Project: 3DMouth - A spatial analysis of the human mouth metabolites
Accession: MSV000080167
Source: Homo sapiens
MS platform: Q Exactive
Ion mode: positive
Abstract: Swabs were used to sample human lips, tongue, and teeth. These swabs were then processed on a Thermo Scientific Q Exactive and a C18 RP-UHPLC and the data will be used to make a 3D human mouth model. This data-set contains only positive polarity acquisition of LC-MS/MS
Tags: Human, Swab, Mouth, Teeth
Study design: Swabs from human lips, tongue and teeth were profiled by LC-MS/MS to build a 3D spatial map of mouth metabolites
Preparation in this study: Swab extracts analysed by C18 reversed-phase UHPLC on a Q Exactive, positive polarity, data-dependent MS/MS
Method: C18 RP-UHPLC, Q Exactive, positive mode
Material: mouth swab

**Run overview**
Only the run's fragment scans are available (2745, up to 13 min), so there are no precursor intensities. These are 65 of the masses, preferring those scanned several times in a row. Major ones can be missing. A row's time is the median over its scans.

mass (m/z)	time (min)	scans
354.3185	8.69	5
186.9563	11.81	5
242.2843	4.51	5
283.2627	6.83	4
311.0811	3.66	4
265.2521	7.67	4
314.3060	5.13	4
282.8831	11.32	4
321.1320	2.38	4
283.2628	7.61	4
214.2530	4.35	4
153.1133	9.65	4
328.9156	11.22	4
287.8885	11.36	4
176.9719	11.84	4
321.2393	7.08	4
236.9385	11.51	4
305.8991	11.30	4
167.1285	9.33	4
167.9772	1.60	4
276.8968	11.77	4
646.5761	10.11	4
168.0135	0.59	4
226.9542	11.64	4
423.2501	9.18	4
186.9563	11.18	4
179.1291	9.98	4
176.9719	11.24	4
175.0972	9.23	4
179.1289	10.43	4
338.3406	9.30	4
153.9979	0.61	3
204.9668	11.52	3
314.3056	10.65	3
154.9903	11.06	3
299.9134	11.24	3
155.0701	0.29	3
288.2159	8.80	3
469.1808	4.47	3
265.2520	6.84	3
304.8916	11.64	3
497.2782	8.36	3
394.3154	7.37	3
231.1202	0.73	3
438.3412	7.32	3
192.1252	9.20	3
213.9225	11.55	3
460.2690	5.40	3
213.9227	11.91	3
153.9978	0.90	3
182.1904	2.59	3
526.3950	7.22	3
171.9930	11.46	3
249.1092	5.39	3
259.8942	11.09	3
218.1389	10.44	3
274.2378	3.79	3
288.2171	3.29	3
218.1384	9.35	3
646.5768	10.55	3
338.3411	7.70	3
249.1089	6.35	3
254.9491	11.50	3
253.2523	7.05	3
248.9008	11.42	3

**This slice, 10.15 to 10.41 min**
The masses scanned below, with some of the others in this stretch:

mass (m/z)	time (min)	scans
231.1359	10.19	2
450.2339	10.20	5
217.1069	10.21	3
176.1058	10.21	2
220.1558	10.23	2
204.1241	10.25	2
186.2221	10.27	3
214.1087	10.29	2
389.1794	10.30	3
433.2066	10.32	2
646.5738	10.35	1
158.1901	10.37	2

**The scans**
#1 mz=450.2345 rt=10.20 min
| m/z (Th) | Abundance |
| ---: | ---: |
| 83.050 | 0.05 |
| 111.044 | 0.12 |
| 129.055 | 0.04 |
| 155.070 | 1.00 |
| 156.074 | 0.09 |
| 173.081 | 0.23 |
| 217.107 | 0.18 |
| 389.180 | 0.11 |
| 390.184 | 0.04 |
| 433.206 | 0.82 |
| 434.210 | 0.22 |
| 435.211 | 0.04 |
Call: [M+NH4]+ of C20H32O10, probably 1,4,7,14,17,20-hexaoxacyclohexacosane-8,13,21,26-tetrone, O=C1CCCCC(=O)OCCOCCOC(=O)CCCCC(=O)OCCOCCO1. (p = 0.74).
Peaks: 83.050: C5H7O+ | 111.044: C6H7O2+ | 155.070: C8H11O3+ | 173.081: C8H13O4+ | 217.107: C10H17O5+ | 389.180: C18H29O9+ (loss of C2H7NO) | 433.206: C20H33O10+ (loss of NH3)
Ranked candidates for C20H32O10 [M+NH4]+: 1,4,7,14,17,20-hexaoxacyclohexacosane-8,13,21,26-tetrone, O=C1CCCCC(=O)OCCOCCOC(=O)CCCCC(=O)OCCOCCO1: 0.74 | none of these: 0.26

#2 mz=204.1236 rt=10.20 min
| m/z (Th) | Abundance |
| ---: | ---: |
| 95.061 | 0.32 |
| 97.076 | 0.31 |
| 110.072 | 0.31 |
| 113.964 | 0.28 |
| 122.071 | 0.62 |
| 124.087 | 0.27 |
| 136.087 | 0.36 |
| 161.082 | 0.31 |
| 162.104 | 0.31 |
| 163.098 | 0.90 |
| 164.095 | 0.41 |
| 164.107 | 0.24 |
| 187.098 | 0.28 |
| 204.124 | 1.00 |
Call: Ion formula probably C9H18NO4+. This spectrum alone may not be enough to confirm it.

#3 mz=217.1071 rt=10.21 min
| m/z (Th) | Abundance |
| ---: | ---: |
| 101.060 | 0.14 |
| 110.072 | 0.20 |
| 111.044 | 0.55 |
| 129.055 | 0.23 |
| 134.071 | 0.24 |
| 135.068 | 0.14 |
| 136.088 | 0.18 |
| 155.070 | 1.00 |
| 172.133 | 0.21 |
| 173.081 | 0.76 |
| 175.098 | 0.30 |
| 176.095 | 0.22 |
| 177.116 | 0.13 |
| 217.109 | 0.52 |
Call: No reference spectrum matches. No formula scored well. Mass differences fit C2H2O to 175.098. By mass alone: 134.071 C7H8N3+, 110.072 C5H8N3+.

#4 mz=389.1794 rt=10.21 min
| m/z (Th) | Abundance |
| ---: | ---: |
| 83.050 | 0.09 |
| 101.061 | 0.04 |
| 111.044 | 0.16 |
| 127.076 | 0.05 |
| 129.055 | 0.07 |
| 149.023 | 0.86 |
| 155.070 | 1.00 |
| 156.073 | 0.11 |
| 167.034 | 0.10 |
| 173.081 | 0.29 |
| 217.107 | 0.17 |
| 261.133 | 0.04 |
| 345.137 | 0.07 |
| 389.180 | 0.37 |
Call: [M+H]+ of C18H28O9; best candidate, uncertain: 1,4,7,14,17-pentaoxacyclotricosane-8,13,18,23-tetrone, O=C1CCCCC(=O)OCCOC(=O)CCCCC(=O)OCCOCCO1. (p = 0.65).
Peaks: 83.050: C5H7O+ | 111.044: C6H7O2+ | 127.076: C7H11O2+ | 129.055: C6H9O3+ | 149.023: C8H5O3+ | 155.070: C8H11O3+ | 167.034: C8H7O4+ | 173.081: C8H13O4+ | 261.133: C12H21O6+ | 389.180: precursor
Ranked candidates for C18H28O9 [M+H]+: 1,4,7,14,17-pentaoxacyclotricosane-8,13,18,23-tetrone, O=C1CCCCC(=O)OCCOC(=O)CCCCC(=O)OCCOCCO1: 0.65 | none of these: 0.35

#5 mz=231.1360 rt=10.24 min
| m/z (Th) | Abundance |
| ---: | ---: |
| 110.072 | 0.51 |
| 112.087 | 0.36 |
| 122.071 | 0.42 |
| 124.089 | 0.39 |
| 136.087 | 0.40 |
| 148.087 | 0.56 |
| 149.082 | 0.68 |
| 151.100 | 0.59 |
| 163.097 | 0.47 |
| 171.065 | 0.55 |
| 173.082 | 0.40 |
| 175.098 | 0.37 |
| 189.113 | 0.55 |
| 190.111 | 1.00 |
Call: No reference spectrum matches. No formula scored well. By mass alone: 148.087 C8H10N3+, 136.087 C7H10N3+, 122.071 C6H8N3+, 112.087 C5H10N3+, 110.072 C5H8N3+.

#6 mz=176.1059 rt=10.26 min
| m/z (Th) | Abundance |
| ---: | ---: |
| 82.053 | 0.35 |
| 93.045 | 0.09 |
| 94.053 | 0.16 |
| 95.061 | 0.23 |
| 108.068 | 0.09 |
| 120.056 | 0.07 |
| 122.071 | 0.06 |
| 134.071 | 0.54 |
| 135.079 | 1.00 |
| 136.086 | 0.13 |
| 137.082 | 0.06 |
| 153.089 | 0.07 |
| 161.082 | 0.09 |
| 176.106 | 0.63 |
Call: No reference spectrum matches. No formula scored well. By mass alone: 134.071 C7H8N3+, 122.071 C6H8N3+, 120.056 C6H6N3+.

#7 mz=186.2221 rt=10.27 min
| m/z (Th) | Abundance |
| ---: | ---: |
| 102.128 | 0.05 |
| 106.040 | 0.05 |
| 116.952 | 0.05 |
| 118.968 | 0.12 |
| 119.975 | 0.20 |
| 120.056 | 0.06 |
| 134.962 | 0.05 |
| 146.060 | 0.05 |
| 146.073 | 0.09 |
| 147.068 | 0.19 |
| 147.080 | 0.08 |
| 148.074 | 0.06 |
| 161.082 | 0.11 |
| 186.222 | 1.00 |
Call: Ion formula probably C12H28N+. Possibly formed in the source.

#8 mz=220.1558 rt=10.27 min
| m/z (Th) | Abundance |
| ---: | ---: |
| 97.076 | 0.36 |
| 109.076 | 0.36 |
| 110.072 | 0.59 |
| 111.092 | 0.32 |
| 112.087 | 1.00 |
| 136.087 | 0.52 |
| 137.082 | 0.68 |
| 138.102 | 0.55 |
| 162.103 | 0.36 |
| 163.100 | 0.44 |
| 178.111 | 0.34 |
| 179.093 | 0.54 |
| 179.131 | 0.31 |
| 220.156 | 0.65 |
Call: Ion formula probably C11H18N5+. (p = 0.52).
Peaks: 97.076: C5H9N2+ | 109.076: C6H9N2+ | 110.072: C5H8N3+ | 111.092: C6H11N2+ | 112.087: C5H10N3+ | 136.087: C7H10N3+ (loss of C4H8N2) | 137.082: C6H9N4+ (loss of C5H9N) | 138.102: C7H12N3+ (loss of C4H6N2) | 162.103: C9H12N3+ (loss of C2H6N2) | 220.156: precursor

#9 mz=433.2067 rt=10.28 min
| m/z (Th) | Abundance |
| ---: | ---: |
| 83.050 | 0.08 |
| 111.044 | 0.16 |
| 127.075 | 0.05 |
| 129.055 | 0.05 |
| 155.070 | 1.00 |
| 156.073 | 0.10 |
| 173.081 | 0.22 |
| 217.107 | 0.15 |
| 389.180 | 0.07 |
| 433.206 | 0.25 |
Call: [M+H]+ of C20H32O10; best candidate, uncertain: 1,4,7,14,17,20-hexaoxacyclohexacosane-8,13,21,26-tetrone, O=C1CCCCC(=O)OCCOCCOC(=O)CCCCC(=O)OCCOCCO1. (p = 0.67).
Peaks: 83.050: C5H7O+ | 111.044: C6H7O2+ | 127.075: C7H11O2+ | 129.055: C6H9O3+ | 155.070: C8H11O3+ | 173.081: C8H13O4+ | 217.107: C10H17O5+ | 433.206: precursor
Ranked candidates for C20H32O10 [M+H]+: 1,4,7,14,17,20-hexaoxacyclohexacosane-8,13,21,26-tetrone, O=C1CCCCC(=O)OCCOCCOC(=O)CCCCC(=O)OCCOCCO1: 0.67 | none of these: 0.33

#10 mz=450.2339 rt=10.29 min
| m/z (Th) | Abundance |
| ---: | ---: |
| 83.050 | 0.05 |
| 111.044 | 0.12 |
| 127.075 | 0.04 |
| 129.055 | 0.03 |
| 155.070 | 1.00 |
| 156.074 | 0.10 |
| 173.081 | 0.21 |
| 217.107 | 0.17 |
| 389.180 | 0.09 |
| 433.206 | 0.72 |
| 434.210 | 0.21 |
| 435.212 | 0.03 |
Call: [M+NH4]+ of C20H32O10, probably 1,4,7,14,17,20-hexaoxacyclohexacosane-8,13,21,26-tetrone, O=C1CCCCC(=O)OCCOCCOC(=O)CCCCC(=O)OCCOCCO1. (p = 0.74).
Peaks: 83.050: C5H7O+ | 111.044: C6H7O2+ | 155.070: C8H11O3+ | 173.081: C8H13O4+ | 217.107: C10H17O5+ | 433.206: C20H33O10+ (loss of NH3)
Ranked candidates for C20H32O10 [M+NH4]+: 1,4,7,14,17,20-hexaoxacyclohexacosane-8,13,21,26-tetrone, O=C1CCCCC(=O)OCCOCCOC(=O)CCCCC(=O)OCCOCCO1: 0.74 | none of these: 0.26

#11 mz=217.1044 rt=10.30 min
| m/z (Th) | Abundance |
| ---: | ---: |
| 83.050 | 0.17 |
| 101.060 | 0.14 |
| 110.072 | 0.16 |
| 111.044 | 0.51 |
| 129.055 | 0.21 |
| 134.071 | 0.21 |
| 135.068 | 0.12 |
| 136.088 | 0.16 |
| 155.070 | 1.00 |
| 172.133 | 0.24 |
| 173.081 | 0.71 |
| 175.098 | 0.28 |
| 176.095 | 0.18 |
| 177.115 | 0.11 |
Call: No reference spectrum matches. No formula scored well. By mass alone: 134.071 C7H8N3+, 110.072 C5H8N3+.

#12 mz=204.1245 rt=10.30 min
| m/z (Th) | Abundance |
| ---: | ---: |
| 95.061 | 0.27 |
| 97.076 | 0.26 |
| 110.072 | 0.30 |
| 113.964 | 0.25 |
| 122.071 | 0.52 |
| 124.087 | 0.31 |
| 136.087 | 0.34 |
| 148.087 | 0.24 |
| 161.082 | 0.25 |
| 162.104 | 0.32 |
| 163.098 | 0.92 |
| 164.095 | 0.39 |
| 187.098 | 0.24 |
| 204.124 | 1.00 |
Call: Ion formula C10H14N5+; adduct and structure open. (p = 1.00).
Peaks: 95.061: C5H7N2+ | 97.076: C5H9N2+ | 110.072: C5H8N3+ (loss of C5H6N2) | 122.071: C6H8N3+ (loss of C4H6N2) | 124.087: C6H10N3+ (loss of C4H4N2) | 136.087: C7H10N3+ (loss of C3H4N2) | 148.087: C8H10N3+ (loss of C2H4N2) | 161.082: C8H9N4+ (loss of C2H5N) | 187.098: C10H11N4+ (loss of NH3) | 204.124: precursor

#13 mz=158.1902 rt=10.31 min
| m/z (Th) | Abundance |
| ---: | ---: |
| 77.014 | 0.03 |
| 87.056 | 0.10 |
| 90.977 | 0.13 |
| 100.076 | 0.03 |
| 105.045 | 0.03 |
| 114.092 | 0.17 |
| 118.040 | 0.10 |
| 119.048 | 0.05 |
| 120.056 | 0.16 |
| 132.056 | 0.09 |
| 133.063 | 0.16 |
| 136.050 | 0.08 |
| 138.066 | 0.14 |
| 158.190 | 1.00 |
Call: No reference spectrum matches. No formula scored well.

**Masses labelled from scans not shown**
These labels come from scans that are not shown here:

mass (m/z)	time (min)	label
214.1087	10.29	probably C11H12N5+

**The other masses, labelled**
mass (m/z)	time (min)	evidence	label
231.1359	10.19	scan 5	unlabelled
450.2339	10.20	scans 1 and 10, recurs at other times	likely 1,4,7,14,17,20-hexaoxacyclohexacosane-8,13,21,26-tetrone, C20H32O10 [M+NH4]+, usually a lab contaminant (perhaps background, or a peak's tail)
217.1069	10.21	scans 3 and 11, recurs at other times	unlabelled (perhaps background, or a peak's tail)
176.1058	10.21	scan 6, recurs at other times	unlabelled (perhaps background, or a peak's tail)
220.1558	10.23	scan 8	tentatively C11H18N5+
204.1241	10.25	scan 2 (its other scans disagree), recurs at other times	tentatively C9H18NO4+ (perhaps background, or a peak's tail)
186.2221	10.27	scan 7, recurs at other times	tentatively C12H28N+ (perhaps background, or a peak's tail)
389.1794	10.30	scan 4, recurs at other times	tentatively 1,4,7,14,17-pentaoxacyclotricosane-8,13,18,23-tetrone, C18H28O9 [M+H]+, usually a lab contaminant (perhaps background, or a peak's tail)
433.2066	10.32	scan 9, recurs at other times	tentatively 1,4,7,14,17,20-hexaoxacyclohexacosane-8,13,21,26-tetrone, C20H32O10 [M+H]+, usually a lab contaminant (perhaps background, or a peak's tail)
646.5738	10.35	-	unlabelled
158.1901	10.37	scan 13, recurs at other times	unlabelled (perhaps background, or a peak's tail)